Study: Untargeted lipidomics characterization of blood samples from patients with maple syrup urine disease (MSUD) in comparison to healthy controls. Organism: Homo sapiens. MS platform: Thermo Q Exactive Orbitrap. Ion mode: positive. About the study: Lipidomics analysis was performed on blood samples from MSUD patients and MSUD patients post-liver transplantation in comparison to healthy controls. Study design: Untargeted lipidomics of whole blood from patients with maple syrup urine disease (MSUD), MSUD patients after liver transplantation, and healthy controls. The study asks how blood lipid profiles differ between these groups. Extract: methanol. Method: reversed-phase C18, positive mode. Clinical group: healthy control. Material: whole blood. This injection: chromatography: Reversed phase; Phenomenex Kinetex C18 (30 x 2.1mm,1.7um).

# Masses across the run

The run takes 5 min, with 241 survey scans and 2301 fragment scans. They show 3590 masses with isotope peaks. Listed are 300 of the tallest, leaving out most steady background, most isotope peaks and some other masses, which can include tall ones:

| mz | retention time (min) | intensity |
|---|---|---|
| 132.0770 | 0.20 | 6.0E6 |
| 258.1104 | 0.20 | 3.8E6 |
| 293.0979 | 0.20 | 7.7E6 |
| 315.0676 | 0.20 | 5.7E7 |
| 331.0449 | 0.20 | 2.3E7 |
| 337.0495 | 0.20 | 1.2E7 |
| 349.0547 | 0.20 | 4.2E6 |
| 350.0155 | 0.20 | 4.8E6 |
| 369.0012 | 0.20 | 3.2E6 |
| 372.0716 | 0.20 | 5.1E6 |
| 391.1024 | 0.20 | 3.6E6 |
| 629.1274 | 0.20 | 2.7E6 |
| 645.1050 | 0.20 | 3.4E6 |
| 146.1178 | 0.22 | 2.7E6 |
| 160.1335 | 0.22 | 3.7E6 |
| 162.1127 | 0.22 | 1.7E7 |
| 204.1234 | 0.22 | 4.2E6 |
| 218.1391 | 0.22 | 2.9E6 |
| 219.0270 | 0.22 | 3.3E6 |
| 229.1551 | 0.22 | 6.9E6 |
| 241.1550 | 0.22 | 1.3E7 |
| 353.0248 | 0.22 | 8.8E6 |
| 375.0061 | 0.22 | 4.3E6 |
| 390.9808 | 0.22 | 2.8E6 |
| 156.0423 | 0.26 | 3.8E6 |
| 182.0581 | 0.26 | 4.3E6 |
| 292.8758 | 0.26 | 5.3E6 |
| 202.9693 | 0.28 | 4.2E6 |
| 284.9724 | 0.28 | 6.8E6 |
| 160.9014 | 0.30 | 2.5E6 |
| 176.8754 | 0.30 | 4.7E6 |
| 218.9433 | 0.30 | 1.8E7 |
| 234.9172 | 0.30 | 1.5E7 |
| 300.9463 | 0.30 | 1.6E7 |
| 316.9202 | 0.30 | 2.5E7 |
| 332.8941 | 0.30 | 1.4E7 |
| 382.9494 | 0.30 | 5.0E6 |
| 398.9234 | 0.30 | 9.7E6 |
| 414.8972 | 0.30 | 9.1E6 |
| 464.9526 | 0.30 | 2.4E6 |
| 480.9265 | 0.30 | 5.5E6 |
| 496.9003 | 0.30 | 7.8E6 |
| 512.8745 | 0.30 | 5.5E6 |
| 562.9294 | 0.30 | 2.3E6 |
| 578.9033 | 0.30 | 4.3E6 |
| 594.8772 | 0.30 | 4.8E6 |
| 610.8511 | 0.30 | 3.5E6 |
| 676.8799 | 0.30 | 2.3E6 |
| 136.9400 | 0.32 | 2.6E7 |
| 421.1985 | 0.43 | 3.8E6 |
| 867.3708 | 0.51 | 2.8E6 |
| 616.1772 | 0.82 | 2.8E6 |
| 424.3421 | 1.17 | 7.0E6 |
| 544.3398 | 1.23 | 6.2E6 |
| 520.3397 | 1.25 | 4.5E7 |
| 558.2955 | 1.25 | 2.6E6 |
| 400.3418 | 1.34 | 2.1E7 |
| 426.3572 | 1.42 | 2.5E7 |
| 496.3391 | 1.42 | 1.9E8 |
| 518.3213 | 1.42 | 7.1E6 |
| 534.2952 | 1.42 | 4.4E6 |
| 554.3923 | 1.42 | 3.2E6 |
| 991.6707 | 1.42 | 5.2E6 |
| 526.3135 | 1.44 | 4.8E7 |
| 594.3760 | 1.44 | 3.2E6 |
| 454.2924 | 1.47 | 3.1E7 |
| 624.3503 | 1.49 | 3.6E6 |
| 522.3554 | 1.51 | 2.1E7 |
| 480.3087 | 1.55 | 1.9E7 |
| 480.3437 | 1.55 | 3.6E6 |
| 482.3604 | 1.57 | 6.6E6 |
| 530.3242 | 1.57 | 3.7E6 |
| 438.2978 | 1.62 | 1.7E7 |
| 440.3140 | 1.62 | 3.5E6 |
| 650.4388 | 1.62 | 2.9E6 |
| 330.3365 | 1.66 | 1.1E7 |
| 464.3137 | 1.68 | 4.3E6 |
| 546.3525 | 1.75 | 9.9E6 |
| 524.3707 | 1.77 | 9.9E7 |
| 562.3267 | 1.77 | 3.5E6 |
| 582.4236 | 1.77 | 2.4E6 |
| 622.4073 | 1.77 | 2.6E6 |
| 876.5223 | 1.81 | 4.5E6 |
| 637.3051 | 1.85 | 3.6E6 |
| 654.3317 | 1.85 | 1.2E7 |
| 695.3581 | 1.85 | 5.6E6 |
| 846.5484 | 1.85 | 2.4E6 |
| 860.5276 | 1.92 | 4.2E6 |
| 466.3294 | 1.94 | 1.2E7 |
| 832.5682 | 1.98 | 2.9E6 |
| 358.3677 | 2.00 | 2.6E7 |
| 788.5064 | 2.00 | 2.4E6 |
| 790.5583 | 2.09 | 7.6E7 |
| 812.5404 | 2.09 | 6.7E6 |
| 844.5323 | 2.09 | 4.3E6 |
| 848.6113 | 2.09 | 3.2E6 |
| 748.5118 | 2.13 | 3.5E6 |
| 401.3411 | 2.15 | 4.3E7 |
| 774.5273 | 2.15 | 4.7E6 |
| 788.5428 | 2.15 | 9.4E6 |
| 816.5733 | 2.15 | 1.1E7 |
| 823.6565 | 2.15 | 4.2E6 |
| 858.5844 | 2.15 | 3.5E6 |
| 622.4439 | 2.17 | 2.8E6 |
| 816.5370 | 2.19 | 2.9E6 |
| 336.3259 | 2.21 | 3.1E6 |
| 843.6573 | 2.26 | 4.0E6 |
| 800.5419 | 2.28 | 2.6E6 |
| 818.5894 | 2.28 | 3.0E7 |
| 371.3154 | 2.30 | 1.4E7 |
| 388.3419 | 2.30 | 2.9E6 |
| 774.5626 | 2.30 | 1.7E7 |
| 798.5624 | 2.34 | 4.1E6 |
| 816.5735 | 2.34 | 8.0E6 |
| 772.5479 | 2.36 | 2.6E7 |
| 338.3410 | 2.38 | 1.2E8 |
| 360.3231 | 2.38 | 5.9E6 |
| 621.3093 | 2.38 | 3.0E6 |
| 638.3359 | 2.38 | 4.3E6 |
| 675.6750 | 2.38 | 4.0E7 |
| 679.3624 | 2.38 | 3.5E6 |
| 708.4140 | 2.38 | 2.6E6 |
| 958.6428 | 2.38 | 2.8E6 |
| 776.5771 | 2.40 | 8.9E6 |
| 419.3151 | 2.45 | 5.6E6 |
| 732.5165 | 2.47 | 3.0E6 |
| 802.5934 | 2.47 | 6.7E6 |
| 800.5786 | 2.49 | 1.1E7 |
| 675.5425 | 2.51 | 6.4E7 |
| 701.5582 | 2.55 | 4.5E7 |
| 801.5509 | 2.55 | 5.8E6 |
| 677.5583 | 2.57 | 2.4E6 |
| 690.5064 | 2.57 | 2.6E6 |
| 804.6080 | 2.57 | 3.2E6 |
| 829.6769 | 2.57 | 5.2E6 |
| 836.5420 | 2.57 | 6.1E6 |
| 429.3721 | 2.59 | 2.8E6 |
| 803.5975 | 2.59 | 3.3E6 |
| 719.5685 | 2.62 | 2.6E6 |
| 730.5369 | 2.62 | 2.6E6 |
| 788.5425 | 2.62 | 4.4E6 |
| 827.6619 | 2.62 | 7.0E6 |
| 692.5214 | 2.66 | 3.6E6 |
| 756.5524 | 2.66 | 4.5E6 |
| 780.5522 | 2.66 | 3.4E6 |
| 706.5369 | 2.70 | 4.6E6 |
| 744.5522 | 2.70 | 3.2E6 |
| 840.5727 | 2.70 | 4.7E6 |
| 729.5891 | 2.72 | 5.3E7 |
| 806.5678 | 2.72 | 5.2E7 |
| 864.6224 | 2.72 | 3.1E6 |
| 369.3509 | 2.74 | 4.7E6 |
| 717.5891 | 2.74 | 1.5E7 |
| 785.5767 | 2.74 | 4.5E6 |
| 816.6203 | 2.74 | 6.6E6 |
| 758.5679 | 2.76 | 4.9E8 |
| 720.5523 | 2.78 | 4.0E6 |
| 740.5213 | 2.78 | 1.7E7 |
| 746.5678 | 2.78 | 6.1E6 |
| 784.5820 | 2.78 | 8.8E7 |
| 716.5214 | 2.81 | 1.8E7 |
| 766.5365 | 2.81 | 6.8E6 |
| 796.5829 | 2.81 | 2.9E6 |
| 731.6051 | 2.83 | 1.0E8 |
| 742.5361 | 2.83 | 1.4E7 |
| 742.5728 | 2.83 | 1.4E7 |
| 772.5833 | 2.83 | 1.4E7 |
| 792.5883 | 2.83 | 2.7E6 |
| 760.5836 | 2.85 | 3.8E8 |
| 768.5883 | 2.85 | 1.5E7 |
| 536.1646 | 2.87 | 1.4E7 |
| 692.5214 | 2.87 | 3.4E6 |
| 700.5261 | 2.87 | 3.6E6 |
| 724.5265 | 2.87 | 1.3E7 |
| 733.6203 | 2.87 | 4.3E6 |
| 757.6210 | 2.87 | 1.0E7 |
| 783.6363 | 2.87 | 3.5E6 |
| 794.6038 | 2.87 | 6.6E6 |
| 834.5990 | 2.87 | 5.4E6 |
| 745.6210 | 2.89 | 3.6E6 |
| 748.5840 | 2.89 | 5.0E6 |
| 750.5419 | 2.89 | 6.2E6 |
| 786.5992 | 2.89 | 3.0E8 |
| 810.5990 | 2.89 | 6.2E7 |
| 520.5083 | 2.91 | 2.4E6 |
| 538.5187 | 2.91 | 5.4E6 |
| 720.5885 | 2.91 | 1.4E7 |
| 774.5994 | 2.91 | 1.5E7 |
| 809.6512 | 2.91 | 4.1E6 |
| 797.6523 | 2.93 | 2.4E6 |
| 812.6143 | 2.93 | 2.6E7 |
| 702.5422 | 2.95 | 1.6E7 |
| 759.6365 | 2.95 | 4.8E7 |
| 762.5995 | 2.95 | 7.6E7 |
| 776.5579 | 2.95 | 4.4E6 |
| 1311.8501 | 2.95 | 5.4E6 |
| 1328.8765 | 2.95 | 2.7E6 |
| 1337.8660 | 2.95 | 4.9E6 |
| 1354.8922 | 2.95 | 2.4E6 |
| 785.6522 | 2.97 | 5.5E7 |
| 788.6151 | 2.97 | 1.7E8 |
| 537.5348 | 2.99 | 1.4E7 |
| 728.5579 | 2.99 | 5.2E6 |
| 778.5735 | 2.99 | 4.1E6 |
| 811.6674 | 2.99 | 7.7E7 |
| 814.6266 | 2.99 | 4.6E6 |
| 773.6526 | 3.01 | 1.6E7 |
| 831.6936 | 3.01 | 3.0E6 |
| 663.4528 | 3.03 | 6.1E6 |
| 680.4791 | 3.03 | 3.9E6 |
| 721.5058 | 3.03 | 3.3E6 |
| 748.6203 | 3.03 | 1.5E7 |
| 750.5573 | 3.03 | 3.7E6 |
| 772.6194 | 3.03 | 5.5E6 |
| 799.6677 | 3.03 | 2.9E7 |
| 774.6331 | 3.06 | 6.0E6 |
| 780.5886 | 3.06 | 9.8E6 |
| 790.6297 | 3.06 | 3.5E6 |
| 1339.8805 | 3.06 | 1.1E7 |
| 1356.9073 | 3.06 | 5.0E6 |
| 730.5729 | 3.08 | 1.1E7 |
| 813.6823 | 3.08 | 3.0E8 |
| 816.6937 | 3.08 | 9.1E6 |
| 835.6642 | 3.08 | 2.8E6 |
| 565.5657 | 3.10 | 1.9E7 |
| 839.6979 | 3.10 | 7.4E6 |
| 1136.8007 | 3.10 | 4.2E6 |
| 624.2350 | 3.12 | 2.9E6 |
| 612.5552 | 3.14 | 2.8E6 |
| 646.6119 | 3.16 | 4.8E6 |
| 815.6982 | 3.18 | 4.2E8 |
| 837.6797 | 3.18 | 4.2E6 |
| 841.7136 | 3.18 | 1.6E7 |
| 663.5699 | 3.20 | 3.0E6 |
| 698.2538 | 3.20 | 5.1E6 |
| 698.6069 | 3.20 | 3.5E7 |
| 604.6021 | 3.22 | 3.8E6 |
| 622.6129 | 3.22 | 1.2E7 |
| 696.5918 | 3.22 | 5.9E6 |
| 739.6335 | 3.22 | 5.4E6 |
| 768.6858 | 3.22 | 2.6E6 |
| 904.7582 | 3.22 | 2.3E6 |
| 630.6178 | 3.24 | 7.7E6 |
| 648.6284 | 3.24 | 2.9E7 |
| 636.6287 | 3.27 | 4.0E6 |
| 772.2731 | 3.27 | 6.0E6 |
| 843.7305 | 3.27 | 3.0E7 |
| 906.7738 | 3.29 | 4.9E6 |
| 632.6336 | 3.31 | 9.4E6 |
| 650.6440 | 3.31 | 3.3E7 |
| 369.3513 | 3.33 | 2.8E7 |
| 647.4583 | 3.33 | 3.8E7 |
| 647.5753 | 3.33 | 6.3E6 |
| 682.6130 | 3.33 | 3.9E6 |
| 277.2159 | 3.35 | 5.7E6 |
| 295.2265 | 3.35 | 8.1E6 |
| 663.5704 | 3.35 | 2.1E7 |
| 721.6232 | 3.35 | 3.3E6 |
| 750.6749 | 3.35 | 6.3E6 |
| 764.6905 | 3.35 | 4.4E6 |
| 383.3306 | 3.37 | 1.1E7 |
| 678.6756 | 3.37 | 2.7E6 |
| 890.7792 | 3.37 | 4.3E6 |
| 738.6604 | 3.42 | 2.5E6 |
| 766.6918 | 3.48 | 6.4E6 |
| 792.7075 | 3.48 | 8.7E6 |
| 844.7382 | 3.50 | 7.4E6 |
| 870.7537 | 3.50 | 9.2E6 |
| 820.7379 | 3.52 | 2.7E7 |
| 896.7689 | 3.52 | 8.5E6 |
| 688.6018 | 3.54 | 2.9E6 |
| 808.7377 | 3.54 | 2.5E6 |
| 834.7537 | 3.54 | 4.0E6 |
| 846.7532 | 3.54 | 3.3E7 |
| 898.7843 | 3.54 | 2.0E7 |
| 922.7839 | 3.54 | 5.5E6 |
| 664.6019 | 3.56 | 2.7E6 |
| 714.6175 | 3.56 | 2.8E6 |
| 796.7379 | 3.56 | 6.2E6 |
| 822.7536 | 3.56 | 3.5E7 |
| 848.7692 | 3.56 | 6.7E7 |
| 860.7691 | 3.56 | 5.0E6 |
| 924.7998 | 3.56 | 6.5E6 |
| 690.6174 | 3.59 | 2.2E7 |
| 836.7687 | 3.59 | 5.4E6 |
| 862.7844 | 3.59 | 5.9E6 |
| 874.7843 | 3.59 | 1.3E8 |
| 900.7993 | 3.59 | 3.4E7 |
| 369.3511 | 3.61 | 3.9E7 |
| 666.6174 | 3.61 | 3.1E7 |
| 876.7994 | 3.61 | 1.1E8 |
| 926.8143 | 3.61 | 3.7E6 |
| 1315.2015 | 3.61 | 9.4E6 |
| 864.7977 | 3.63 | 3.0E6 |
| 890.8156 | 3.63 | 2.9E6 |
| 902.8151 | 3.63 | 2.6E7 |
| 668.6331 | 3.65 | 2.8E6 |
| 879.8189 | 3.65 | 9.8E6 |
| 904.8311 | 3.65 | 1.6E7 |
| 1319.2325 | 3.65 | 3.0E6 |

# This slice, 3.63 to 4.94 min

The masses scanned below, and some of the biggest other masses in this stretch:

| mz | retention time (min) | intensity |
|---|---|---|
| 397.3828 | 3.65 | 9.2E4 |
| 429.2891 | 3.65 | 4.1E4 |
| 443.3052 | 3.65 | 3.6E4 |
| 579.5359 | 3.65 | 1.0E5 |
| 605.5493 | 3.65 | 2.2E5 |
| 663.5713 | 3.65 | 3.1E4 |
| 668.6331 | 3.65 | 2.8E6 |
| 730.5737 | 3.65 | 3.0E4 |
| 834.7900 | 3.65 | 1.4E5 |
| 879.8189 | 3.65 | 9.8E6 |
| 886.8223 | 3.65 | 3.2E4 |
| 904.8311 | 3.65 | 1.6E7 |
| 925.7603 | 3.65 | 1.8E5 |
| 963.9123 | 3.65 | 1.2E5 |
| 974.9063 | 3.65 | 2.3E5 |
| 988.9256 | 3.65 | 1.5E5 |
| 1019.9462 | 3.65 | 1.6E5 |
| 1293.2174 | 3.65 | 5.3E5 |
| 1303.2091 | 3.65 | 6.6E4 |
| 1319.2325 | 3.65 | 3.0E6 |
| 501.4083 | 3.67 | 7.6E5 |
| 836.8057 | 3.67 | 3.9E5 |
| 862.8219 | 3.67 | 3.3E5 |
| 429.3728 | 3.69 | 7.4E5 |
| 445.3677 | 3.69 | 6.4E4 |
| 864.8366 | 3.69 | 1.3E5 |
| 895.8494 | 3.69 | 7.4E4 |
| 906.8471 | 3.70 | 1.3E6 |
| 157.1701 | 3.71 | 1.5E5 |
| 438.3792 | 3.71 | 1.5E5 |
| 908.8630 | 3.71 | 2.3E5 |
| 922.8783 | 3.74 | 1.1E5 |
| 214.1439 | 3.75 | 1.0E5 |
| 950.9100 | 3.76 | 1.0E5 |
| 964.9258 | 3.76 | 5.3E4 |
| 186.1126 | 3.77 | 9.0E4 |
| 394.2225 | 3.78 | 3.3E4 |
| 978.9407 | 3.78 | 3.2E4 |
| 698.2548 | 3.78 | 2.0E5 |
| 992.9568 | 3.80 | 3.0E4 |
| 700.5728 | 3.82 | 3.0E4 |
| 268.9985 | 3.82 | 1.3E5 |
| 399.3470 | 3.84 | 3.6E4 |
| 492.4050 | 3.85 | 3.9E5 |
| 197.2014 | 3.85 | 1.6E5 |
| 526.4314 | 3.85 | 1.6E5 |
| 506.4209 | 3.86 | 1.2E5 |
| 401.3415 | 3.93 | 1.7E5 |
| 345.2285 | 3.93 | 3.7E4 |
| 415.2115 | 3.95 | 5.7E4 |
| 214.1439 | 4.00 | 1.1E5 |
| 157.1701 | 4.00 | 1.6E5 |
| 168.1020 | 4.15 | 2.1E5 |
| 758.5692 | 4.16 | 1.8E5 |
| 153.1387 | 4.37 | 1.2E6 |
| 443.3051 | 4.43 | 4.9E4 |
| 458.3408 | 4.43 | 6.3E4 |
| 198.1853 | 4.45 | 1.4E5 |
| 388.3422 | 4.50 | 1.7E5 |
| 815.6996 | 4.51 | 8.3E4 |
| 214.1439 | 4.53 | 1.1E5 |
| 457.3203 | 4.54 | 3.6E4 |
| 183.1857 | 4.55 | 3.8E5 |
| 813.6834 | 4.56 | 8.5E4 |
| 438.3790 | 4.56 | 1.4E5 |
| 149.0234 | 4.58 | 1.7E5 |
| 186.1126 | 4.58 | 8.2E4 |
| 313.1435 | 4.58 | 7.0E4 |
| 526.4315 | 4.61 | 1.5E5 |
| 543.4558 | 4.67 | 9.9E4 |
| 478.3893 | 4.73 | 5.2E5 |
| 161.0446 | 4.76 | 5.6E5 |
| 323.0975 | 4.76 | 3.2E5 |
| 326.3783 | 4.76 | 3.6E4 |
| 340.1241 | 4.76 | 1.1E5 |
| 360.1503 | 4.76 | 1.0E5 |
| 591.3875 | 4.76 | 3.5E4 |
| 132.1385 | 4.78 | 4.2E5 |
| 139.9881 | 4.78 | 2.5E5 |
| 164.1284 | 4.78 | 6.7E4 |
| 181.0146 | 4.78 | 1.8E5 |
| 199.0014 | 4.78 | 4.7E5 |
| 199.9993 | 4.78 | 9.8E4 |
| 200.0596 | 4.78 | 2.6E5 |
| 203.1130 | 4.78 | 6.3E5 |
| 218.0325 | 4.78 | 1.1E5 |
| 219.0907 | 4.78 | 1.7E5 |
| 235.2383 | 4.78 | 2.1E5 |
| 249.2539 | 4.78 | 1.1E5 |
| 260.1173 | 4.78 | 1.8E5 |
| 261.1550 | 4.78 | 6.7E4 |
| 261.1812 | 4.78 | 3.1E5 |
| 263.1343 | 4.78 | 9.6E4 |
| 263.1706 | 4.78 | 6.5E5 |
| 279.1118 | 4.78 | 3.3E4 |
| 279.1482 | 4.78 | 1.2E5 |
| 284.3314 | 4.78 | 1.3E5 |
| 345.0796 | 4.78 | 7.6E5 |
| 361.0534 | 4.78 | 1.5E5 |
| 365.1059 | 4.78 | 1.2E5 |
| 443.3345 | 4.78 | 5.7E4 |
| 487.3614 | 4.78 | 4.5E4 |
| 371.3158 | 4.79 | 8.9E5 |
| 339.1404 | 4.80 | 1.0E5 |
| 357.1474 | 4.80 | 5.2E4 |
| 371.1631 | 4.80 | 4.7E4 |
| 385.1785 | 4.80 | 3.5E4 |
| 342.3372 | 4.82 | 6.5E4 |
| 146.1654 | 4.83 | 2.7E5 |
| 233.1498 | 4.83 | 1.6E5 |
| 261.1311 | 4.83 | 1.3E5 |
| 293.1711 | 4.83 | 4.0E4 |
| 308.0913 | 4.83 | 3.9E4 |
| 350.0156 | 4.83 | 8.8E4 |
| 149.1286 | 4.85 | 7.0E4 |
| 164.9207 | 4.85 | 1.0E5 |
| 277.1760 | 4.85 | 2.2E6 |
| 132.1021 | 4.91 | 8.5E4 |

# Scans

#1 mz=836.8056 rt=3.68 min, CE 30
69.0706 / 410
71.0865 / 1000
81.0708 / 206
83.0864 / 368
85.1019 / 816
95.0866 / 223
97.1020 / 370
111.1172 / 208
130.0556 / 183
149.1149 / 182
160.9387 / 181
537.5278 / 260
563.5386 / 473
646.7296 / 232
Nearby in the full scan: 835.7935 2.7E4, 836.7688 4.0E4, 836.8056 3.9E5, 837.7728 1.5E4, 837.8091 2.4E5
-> Ion C53H106NO5+, likely [M+NH4]+ of C53H102O5; structure open. Class: Glycerolipids.
Peak formulas, by exact mass: 537.5278 C35H69O3+ | 111.1172 C8H15+ | 97.1020 C7H13+ | 95.0866 C7H11+ | 85.1019 C6H13+ | 83.0864 C6H11+ | 81.0708 C6H9+ | 71.0865 C5H11+ | 69.0706 C5H9+

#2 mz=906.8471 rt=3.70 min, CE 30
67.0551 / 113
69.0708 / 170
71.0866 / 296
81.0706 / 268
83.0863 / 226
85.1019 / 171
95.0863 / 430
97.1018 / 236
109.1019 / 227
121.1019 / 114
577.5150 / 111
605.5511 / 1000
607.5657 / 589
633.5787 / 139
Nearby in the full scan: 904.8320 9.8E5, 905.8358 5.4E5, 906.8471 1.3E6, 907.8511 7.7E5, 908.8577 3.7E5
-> [M+NH4]+ of TG 54:1, C57H108O6 (rule-based lipid annotation).
Peak formulas, by exact mass: 605.5511 C39H73O4+ | 121.1019 C9H13+ | 109.1019 C8H13+ | 97.1018 C7H13+ | 95.0863 C7H11+ | 85.1019 C6H13+ | 83.0863 C6H11+ | 81.0706 C6H9+ | 71.0866 C5H11+ | 69.0708 C5H9+ | 67.0551 C5H7+

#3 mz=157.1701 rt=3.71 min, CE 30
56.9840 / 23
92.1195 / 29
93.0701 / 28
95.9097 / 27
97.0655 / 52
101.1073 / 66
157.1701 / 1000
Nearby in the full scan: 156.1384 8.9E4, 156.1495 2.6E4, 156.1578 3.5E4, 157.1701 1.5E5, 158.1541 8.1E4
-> Best ion formula, uncertain: C9H21N2+.

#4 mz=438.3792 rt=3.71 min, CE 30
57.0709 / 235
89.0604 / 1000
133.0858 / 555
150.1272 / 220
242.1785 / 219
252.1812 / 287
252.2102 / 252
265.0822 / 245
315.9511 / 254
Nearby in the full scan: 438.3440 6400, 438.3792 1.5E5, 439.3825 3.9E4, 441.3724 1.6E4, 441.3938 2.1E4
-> Best ion formula, uncertain: C23H52NO6+.
Peak formulas, by exact mass: 252.1812 C11H26NO5+ | 57.0709 C4H9+

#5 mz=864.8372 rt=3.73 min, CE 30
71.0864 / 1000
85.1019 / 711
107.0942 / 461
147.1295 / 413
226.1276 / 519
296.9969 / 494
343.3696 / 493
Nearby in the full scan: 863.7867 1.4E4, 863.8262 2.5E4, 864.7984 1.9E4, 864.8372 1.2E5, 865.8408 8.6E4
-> Best ion formula, uncertain: C55H110NO5+.

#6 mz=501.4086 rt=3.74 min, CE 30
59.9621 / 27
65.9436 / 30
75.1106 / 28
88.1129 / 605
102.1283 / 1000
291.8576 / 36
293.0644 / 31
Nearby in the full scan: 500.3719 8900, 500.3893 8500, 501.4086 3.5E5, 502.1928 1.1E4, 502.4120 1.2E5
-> By mass alone: 102.1283 C6H16N+, 88.1129 C5H14N+. Tentative formulas, best first: C28H57N2O3S+ 0.37.

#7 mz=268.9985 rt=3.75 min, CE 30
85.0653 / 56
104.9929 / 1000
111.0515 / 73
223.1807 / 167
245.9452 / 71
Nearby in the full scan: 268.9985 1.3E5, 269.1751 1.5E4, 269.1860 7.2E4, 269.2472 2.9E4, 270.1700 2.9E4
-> Reads as salt cluster ion (C6H9O6Na4+). A better scan would help confirm this. The spectrum may be mixed.

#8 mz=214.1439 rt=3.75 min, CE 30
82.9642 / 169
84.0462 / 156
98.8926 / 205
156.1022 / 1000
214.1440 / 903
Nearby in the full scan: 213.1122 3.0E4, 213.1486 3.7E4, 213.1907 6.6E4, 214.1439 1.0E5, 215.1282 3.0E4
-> Best ion formula, uncertain: C11H20NO3+.
Peak formulas, by exact mass: 214.1440 C11H20NO3+ precursor | 156.1022 C8H14NO2+ loss of C3H6O

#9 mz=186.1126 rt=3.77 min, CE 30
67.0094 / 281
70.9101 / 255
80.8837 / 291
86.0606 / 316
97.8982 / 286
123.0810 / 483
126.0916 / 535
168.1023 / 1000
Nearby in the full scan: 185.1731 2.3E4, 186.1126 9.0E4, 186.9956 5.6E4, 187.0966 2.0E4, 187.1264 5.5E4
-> Ion formula C9H16NO3+; adduct and structure open.
Peak formulas, by exact mass: 168.1023 C9H14NO2+ loss of H2O | 126.0916 C7H12NO+ loss of C2H4O2 | 123.0810 C8H11O+ loss of CH5NO2 | 86.0606 C4H8NO+

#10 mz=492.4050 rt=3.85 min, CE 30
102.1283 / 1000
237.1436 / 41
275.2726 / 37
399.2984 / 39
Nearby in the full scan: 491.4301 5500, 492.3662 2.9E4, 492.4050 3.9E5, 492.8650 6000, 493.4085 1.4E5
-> Best ion formula, uncertain: C30H54NO4+. A better scan would help confirm this.
Peak formulas, by exact mass: 102.1283 C6H16N+

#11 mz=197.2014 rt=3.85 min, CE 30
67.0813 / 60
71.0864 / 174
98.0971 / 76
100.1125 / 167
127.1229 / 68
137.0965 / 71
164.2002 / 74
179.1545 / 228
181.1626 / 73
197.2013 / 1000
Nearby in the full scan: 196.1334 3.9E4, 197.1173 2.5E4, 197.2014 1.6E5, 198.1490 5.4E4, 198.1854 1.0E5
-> Best ion formula, uncertain: C12H25N2+. The call may need more than this one scan.

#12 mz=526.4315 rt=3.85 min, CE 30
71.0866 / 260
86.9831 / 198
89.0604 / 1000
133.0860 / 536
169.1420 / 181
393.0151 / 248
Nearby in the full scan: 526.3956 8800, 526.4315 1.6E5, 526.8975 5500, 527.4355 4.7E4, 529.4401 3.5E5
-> Best ion formula, uncertain: C27H60NO8+.
Peak formulas, by exact mass: 71.0866 C5H11+
Structure candidates for C27H56O8 [M+NH4]+, most likely first: CCCCCCCCCCCCCOCCOCCOCCOCCOCCOCCOCCO: 0.11 | CCCCCCCCOCCOCCOCCOCCOCCOCCOCCOCCCCC: 0.04 | CCCCCCCCOCCOCCOCCOCCOCCOCCOCCOCC(C)CC: 0.04 | other: 0.81

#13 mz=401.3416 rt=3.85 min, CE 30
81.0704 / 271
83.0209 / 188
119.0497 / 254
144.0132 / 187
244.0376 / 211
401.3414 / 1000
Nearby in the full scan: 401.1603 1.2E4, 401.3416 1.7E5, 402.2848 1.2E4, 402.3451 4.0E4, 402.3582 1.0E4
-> Best ion formula, uncertain: C27H45O2+.

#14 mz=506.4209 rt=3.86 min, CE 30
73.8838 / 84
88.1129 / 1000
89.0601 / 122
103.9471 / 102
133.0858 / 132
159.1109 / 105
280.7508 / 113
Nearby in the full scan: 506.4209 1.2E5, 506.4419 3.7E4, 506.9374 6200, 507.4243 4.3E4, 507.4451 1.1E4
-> By mass alone: 89.0601 C4H9O2+, 88.1129 C5H14N+.

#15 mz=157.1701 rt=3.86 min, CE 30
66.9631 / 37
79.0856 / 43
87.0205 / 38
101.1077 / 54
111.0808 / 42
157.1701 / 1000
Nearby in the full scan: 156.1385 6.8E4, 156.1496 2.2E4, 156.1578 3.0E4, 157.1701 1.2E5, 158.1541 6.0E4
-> Best ion formula, uncertain: C9H21N2+.

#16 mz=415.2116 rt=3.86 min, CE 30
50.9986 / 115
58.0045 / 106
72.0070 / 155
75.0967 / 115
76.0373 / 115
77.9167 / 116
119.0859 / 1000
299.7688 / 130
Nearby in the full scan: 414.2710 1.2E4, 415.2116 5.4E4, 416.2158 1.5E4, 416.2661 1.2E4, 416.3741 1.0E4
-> Best ion formula, uncertain: C24H31O6+.
Peak formulas, by exact mass: 119.0859 C9H11+
Structure candidates, most likely first: Schizandrin, COc1cc2c(c(OC)c1OC)-c1c(cc(OC)c(OC)c1OC)CC(C)(O)C(C)C2 as [M+H-H2O]+: 0.47 | Dimethyldibenzylidene sorbitol, Cc1ccc(C2OC3COC(c4ccc(C)c(C)c4)OC3C(C(O)CO)O2)cc1C as [M+H]+: 0.03 | other: 0.50

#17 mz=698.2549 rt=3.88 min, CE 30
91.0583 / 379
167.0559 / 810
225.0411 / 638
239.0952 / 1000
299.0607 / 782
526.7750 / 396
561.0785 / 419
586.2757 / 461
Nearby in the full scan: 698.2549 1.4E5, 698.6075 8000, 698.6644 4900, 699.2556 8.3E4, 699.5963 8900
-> Reads as siloxane background ion.

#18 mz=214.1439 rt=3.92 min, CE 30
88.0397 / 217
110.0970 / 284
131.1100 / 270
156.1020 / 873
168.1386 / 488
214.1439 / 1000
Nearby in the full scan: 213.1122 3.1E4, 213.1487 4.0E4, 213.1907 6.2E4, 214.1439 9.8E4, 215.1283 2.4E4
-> Ion C11H20NO3+, likely [M+H]+ of C11H19NO3; structure open. Class: Carboxylic acids and derivatives.
Peak formulas, by exact mass: 214.1439 C11H20NO3+ precursor | 168.1386 C10H18NO+ loss of CH2O2 | 156.1020 C8H14NO2+ loss of C3H6O | 110.0970 C7H12N+ | 88.0397 C3H6NO2+
Structure candidates for C11H19NO3 [M+H]+, most likely first: CC(=O)CC(C)NC1(C(=O)O)CCCC1 (in silico): 0.20 | other: 0.80

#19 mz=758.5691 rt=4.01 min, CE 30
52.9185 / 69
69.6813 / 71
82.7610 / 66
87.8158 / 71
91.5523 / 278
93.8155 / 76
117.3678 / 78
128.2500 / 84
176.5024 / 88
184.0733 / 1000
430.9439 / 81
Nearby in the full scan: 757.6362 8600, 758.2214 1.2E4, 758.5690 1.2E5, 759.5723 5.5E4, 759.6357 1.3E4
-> Ion C42H81NO8P+, likely [M+H]+ of C42H80NO8P; structure open. Class: Glycerophospholipids.
Peak formulas, by exact mass: 184.0733 C5H15NO4P+

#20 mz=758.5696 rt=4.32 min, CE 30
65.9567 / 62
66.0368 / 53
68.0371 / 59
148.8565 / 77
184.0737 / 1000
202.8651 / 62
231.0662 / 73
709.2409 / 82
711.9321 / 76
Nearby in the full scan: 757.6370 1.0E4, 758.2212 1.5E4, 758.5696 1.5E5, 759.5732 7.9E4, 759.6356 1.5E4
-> Lipid: PC 34:2 (C42H80NO8P, [M+H]+).
Peak formulas, by exact mass: 231.0662 C13H11O4+ | 184.0737 C5H15NO4P+

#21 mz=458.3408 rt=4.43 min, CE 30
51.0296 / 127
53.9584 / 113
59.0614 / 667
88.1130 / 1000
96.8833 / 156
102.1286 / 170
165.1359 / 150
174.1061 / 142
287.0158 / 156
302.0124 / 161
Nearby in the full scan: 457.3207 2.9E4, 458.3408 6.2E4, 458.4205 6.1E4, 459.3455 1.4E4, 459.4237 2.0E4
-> By mass alone: 102.1286 C6H16N+, 88.1130 C5H14N+, 59.0614 C2H7N2+. Tentative formulas, best first: C24H48N3O3S+ 0.09. The spectrum may be mixed.

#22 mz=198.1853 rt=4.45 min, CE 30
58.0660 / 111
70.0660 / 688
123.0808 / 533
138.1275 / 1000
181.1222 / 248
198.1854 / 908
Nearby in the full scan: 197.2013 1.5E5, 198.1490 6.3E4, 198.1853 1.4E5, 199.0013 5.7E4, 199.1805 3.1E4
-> By mass alone: 70.0660 C4H8N+, 58.0660 C3H8N+. Commonly read as 70.0660 (proline immonium), though other structures fit.

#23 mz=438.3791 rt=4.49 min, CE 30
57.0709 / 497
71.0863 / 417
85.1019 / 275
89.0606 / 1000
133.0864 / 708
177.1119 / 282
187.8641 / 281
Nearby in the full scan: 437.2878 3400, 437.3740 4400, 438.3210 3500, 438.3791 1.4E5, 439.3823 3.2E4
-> Ion C23H52NO6+, likely [M+NH4]+ of C23H48O6; structure open. Class: Organooxygen compounds.
Peak formulas, by exact mass: 85.1019 C6H13+ | 71.0863 C5H11+ | 57.0709 C4H9+
Structure candidates for C23H48O6 [M+NH4]+, most likely first: 2-[2-[2-[2-(2-tridecoxyethoxy)ethoxy]ethoxy]ethoxy]ethanol, CCCCCCCCCCCCCOCCOCCOCCOCCOCCO: 0.28 | other: 0.72

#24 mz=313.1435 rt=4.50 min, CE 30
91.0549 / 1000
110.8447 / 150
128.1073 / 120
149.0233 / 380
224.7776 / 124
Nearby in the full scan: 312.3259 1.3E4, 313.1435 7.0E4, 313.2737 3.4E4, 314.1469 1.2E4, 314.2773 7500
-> Benzyl butyl phthalate, CCCCOC(=O)c1ccccc1C(=O)OCc1ccccc1 or a close isomer (C19H20O4, [M+H]+). Class: Benzene and substituted derivatives.
Peak formulas, by exact mass: 149.0233 C8H5O3+ | 91.0549 C7H7+

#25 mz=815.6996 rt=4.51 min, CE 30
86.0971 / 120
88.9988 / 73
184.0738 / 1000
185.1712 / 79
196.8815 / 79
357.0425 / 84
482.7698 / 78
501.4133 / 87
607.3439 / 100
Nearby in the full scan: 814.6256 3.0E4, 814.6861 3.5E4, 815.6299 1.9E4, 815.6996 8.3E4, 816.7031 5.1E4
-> Fragments are those of a sphingomyelin. Mass fits SM 42:1;O2, C47H95N2O6P, as [M+H]+.
Peak formulas, by exact mass: 184.0738 C5H15NO4P+ | 86.0971 C5H12N+

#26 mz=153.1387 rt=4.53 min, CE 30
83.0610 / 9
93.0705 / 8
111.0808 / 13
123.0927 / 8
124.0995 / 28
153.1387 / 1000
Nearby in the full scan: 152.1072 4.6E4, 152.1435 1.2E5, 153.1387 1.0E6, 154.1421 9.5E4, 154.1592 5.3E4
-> Ion formula C9H17N2+; adduct and structure open.
Peak formulas, by exact mass: 153.1387 C9H17N2+ precursor | 123.0927 C7H11N2+ loss of C2H6 | 93.0705 C7H9+ loss of C2H8N2 | 83.0610 C4H7N2+ loss of C5H10

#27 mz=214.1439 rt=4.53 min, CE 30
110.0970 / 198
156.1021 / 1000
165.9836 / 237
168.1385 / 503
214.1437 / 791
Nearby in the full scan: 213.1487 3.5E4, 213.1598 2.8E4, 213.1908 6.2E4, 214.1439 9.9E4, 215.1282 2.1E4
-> Ion formula C11H20NO3+; adduct and structure open.
Peak formulas, by exact mass: 214.1437 C11H20NO3+ precursor | 168.1385 C10H18NO+ loss of CH2O2 | 156.1021 C8H14NO2+ loss of C3H6O | 110.0970 C7H12N+

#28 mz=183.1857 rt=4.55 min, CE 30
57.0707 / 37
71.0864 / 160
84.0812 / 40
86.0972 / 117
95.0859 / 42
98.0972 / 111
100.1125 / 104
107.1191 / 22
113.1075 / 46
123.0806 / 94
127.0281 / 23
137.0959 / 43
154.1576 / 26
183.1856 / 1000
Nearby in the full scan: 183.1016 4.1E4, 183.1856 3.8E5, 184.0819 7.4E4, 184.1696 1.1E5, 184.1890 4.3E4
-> Ion formula C11H23N2+; adduct and structure open.
Peak formulas, by exact mass: 183.1856 C11H23N2+ precursor | 113.1075 C6H13N2+ loss of C5H10 | 100.1125 C6H14N+ loss of C5H9N | 98.0972 C6H12N+ loss of C5H11N | 95.0859 C7H11+ loss of C4H12N2 | 86.0972 C5H12N+ loss of C6H11N | 84.0812 C5H10N+ loss of C6H13N | 71.0864 C5H11+ | 57.0707 C4H9+
Structure candidates for C11H22N2 [M+H]+, most likely first: N,N'-dipentylmethanediimine, CCCCCN=C=NCCCCC: 0.10 | other: 0.90

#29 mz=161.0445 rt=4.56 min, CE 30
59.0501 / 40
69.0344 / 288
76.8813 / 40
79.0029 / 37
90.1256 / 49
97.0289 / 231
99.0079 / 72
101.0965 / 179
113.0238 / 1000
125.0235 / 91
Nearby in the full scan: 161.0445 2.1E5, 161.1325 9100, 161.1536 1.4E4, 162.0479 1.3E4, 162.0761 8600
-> Best ion formula, uncertain: C6H9O5+.
Peak formulas, by exact mass: 125.0235 C6H5O3+ loss of 2 H2O | 113.0238 C5H5O3+ loss of CH4O2 | 99.0079 C4H3O3+ loss of C2H6O2 | 97.0289 C5H5O2+ loss of CH2O2 + H2O | 69.0344 C4H5O+ loss of C2H4O4 | 59.0501 C3H7O+

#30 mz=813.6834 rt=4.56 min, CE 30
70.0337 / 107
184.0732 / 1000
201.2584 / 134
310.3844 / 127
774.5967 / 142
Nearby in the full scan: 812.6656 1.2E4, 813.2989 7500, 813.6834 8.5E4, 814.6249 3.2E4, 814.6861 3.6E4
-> Level 3: SM 42:2;O2 | C47H93N2O6P | [M+H]+.

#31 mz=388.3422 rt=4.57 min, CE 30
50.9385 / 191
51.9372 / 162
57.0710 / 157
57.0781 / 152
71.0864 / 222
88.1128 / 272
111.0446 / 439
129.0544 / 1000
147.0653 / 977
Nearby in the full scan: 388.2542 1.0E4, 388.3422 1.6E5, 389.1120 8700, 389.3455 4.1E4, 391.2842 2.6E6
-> Ion formula C22H46NO4+; adduct and structure open. Class: Fatty Acyls.
Peak formulas, by exact mass: 147.0653 C6H11O4+ | 129.0544 C6H9O3+ | 111.0446 C6H7O2+ | 71.0864 C5H11+ | 57.0710 C4H9+

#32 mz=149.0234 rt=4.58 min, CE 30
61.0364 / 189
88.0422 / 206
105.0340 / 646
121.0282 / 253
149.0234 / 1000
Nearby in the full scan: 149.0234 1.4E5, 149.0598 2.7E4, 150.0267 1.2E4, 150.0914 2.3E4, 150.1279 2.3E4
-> Ion formula C8H5O3+; adduct and structure open. May be an in-source fragment.
Peak formulas, by exact mass: 149.0234 C8H5O3+ precursor | 121.0282 C7H5O2+ loss of CO | 105.0340 C7H5O+ loss of CO2

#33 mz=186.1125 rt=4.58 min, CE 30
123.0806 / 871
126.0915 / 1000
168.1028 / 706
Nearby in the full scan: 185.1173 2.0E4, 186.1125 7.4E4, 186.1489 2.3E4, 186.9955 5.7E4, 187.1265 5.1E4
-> Ion formula C9H16NO3+; adduct and structure open.
Peak formulas, by exact mass: 168.1028 C9H14NO2+ loss of H2O | 126.0915 C7H12NO+ loss of C2H4O2 | 123.0806 C8H11O+ loss of CH5NO2

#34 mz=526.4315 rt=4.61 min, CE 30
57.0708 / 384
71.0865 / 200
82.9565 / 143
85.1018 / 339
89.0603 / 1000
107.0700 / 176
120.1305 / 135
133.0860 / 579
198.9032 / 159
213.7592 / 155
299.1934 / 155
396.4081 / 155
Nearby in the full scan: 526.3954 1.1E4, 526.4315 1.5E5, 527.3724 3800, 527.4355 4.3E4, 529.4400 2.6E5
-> Ion C27H60NO8+, likely [M+NH4]+ of C27H56O8; structure open. Class: Organooxygen compounds.
Peak formulas, by exact mass: 107.0700 C4H11O3+ | 85.1018 C6H13+ | 71.0865 C5H11+ | 57.0708 C4H9+
Structure candidates for C27H56O8 [M+NH4]+, most likely first: CCCCCCCCCCCCCOCCOCCOCCOCCOCCOCCOCCO: 0.61 | CC(C)CCCCCCCCCCOCCOCCOCCOCCOCCOCCOCCO: 0.04 | other: 0.35

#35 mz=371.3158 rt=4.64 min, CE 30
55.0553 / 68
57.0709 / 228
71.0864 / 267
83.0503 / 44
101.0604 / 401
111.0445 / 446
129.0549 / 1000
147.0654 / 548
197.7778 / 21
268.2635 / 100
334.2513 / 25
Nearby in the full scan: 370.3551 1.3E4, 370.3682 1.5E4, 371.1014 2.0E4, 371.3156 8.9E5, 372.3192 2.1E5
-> Level 2: Di(2-ethylhexyl) adipate | C22H42O4 | [M+H]+ | CCCCC(CC)COC(=O)CCCCC(=O)OCC(CC)CCCC. Belongs to Lipids and lipid-like molecules > Fatty Acyls.
Peak formulas, by exact mass: 147.0654 C6H11O4+ | 129.0549 C6H9O3+ | 111.0445 C6H7O2+ | 101.0604 C5H9O2+ | 83.0503 C5H7O+ | 71.0864 C5H11+ | 57.0709 C4H9+ | 55.0553 C4H7+

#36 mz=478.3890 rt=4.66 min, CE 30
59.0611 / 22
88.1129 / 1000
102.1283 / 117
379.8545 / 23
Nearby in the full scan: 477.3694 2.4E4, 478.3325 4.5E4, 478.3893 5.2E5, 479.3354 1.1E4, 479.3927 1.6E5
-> Ion formula C29H52NO4+; adduct and structure open.
Peak formulas, by exact mass: 102.1283 C6H16N+ | 88.1129 C5H14N+

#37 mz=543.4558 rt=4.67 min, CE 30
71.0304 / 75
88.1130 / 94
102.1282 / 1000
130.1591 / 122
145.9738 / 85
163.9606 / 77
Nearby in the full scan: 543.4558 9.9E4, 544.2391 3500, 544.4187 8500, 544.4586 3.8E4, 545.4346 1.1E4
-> Ion formula C27H63N2O8+; adduct and structure open. This ion alone may not settle the call.
Peak formulas, by exact mass: 130.1591 C8H20N+ | 102.1282 C6H16N+ | 88.1130 C5H14N+

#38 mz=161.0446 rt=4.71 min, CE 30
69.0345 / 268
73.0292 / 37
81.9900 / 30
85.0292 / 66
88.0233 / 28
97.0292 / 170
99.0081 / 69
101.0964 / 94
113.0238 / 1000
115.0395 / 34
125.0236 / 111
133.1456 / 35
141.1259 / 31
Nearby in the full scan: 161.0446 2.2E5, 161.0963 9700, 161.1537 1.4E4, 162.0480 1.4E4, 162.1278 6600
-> Best ion formula, uncertain: C6H9O5+.
Peak formulas, by exact mass: 125.0236 C6H5O3+ loss of 2 H2O | 113.0238 C5H5O3+ loss of CH4O2 | 99.0081 C4H3O3+ loss of C2H6O2 | 97.0292 C5H5O2+ loss of CH2O2 + H2O | 85.0292 C4H5O2+ loss of C2H4O3 | 69.0345 C4H5O+ loss of C2H4O4

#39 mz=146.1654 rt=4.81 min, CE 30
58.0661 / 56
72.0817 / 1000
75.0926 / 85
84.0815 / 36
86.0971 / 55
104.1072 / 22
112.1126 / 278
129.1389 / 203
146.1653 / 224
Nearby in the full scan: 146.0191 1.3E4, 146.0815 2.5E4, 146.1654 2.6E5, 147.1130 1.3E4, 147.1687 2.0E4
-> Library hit: spermidine; C7H19N3; [M+H]+; NCCCCNCCCN. Compound class: Organic nitrogen compounds / Organonitrogen compounds.
Peak formulas, by exact mass: 146.1653 C7H20N3+ precursor | 129.1389 C7H17N2+ loss of NH3 | 75.0926 C3H11N2+ loss of C4H9N | 72.0817 C4H10N+ loss of C3H10N2 | 58.0661 C3H8N+ loss of C4H12N2

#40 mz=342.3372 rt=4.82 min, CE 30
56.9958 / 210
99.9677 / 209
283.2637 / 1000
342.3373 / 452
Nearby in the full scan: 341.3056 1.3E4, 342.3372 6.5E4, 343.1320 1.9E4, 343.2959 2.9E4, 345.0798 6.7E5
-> Ion formula C21H44NO2+; adduct and structure open.
Peak formulas, by exact mass: 342.3373 C21H44NO2+ precursor | 283.2637 C18H35O2+ loss of C3H9N
Structure candidates for C21H44NO2 [M]+, most likely first: hexadecanoylcholine, CCCCCCCCCCCCCCCC(=O)OCC[N+](C)(C)C: 0.22 | other: 0.78

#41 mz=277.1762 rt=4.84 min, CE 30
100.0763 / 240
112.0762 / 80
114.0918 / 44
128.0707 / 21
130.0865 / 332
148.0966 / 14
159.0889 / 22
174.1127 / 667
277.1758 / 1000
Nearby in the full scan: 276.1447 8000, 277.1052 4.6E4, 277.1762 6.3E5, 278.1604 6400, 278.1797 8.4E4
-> Ion C12H25N2O5+, likely [M+H]+ of C12H24N2O5; structure open. Class: Oxazinanes.
Peak formulas, by exact mass: 277.1758 C12H25N2O5+ precursor | 174.1127 C8H16NO3+ | 130.0865 C6H12NO2+ | 114.0918 C6H12NO+ | 112.0762 C6H10NO+ | 100.0763 C5H10NO+
Structure candidates for C12H24N2O5 [M+H]+, most likely first: [O-][N+]1(CCOCC[N+]2([O-])CCOCC2)CCOCC1 (in silico): 0.15 | 4-[2-(2-morpholin-4-yloxyethoxy)ethoxy]morpholine, C(CON1CCOCC1)OCCON1CCOCC1: 0.04 | other: 0.81

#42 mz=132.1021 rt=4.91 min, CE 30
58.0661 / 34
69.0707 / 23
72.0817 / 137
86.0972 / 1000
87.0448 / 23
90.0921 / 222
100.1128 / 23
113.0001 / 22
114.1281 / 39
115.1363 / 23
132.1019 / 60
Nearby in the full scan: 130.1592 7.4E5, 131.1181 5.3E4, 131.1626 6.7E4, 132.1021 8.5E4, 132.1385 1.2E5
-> Ion C6H14NO2+, likely [M+H]+ of C6H13NO2; structure open. Class: Carboxylic acids and derivatives.
Peak formulas, by exact mass: 132.1019 C6H14NO2+ precursor | 90.0921 C4H12NO+ loss of C2H2O | 86.0972 C5H12N+ loss of CH2O2 | 72.0817 C4H10N+ loss of C2H4O2
Structure candidates for C6H13NO2 [M+H]+, most likely first: Leucine, CC(C)CC(N)C(=O)O: 0.17 | Isoleucine, CCC(C)C(N)C(=O)O: 0.15 | other: 0.68

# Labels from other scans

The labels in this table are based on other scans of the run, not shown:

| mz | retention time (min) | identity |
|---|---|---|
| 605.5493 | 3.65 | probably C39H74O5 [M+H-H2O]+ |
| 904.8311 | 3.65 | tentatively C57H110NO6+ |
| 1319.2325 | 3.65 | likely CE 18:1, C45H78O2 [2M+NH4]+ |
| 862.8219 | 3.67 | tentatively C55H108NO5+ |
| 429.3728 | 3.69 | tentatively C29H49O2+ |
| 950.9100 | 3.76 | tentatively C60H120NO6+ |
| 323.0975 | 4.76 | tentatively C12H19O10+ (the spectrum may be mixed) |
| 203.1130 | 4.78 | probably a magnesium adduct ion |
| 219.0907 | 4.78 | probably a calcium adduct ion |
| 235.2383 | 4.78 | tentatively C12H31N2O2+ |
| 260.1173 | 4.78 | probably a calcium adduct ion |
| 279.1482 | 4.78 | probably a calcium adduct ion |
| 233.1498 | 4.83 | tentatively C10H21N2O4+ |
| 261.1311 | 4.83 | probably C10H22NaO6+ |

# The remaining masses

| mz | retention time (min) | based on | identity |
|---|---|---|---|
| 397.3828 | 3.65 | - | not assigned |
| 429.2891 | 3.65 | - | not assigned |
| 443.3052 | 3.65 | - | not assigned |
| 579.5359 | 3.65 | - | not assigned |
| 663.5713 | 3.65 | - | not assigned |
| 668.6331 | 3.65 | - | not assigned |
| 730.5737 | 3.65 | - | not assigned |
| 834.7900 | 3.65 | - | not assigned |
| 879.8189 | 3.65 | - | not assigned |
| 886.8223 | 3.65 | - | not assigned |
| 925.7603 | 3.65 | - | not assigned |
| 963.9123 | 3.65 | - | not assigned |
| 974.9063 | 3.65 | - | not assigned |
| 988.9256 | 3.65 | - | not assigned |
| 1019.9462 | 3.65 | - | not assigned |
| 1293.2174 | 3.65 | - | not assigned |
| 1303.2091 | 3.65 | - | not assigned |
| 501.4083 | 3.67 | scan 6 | not assigned |
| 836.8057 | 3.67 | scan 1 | probably C53H102O5 [M+NH4]+ |
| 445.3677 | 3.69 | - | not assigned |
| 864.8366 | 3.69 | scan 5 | tentatively C55H110NO5+ |
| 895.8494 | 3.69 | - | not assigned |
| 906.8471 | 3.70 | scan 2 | TG 54:1, C57H108O6 [M+NH4]+ |
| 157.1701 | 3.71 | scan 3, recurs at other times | tentatively C9H21N2+ (perhaps background, or a peak's tail) |
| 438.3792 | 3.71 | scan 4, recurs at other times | tentatively C23H52NO6+ (perhaps background, or a peak's tail) |
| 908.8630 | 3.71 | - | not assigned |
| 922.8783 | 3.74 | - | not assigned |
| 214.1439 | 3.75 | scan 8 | tentatively C11H20NO3+ |
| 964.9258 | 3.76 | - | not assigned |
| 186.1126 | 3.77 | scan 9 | C9H16NO3+ |
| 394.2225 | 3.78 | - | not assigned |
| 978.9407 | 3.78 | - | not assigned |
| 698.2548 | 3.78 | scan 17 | probably a siloxane background ion |
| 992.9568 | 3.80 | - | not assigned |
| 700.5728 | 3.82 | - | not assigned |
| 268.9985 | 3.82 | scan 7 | probably a salt cluster ion |
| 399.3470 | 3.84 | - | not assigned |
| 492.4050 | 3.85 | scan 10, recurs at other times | tentatively C30H54NO4+ (perhaps background, or a peak's tail) |
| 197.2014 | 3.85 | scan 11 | tentatively C12H25N2+ |
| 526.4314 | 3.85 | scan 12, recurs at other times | tentatively C27H60NO8+ (perhaps background, or a peak's tail) |
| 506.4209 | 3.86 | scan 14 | not assigned |
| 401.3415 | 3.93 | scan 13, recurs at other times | tentatively C27H45O2+ (perhaps background, or a peak's tail) |
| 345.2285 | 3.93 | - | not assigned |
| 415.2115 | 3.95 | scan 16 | tentatively C24H31O6+ |
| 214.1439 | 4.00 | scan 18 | probably C11H19NO3 [M+H]+ |
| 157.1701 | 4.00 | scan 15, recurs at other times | tentatively C9H21N2+ (perhaps background, or a peak's tail) |
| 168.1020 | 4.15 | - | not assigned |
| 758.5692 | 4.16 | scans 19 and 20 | PC 34:2, C42H80NO8P [M+H]+ |
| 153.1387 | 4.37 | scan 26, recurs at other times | C9H17N2+ (perhaps background, or a peak's tail) |
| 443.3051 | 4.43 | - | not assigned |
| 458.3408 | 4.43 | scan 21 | not assigned |
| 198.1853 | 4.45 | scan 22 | not assigned |
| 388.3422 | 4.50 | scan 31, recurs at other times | C22H46NO4+ (perhaps background, or a peak's tail) |
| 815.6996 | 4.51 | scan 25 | SM 42:1;O2, C47H95N2O6P [M+H]+ |
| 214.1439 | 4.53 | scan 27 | C11H20NO3+ |
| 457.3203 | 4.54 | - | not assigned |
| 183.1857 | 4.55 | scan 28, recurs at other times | C11H23N2+ (perhaps background, or a peak's tail) |
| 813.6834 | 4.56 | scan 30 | SM 42:2;O2, C47H93N2O6P [M+H]+ |
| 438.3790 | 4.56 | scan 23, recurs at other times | probably C23H48O6 [M+NH4]+ (perhaps background, or a peak's tail) |
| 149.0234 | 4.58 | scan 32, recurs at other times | C8H5O3+ (perhaps background, or a peak's tail) |
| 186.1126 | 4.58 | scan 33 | C9H16NO3+ |
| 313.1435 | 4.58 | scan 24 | Benzyl butyl phthalate or an isomer, C19H20O4 [M+H]+, usually a lab contaminant |
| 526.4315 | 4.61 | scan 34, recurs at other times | probably C27H56O8 [M+NH4]+ (perhaps background, or a peak's tail) |
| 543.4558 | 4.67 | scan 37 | probably C27H63N2O8+ |
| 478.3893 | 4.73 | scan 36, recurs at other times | C29H52NO4+ (perhaps background, or a peak's tail) |
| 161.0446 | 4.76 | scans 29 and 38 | tentatively C6H9O5+ |
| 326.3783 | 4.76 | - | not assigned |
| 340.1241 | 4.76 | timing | probably [M+NH4]+ of the molecule that gives 323.0975 (tentatively C12H18O10) |
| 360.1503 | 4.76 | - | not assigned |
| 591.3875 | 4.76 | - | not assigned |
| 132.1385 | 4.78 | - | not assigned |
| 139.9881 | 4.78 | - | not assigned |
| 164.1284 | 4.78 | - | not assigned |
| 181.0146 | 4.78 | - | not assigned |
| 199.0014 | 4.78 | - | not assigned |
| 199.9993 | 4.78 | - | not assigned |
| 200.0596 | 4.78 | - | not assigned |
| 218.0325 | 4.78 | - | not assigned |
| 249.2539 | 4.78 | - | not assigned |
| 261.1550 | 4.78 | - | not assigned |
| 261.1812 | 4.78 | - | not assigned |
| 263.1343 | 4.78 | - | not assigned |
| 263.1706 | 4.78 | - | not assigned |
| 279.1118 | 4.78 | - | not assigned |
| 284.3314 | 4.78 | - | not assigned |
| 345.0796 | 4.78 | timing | probably [M+Na]+ of the molecule that gives 323.0975 (tentatively C12H18O10) |
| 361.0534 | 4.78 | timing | probably [M+K]+ of the molecule that gives 323.0975 (tentatively C12H18O10) |
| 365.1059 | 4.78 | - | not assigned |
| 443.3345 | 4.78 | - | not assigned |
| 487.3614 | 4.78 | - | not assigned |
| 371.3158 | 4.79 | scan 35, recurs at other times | putatively Di(2-ethylhexyl) adipate, C22H42O4 [M+H]+, usually a lab contaminant (perhaps background, or a peak's tail) |
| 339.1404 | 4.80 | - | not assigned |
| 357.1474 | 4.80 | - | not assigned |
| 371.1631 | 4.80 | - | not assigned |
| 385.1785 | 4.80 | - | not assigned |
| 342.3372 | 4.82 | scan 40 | C21H44NO2+ |
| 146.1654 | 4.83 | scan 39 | putatively spermidine, C7H19N3 [M+H]+ |
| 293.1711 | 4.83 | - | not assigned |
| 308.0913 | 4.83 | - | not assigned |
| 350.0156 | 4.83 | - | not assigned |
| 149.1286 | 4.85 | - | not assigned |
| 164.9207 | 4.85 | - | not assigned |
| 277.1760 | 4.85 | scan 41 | probably C12H24N2O5 [M+H]+ |
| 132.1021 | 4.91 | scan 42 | probably C6H13NO2 [M+H]+ |

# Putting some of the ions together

- At 4.76 min, 4 masses probably come from one molecule, C12H18O10: 323.0975 [M+H]+, 345.0796 [M+Na]+, 340.1241 [M+NH4]+ and 361.0534 [M+K]+.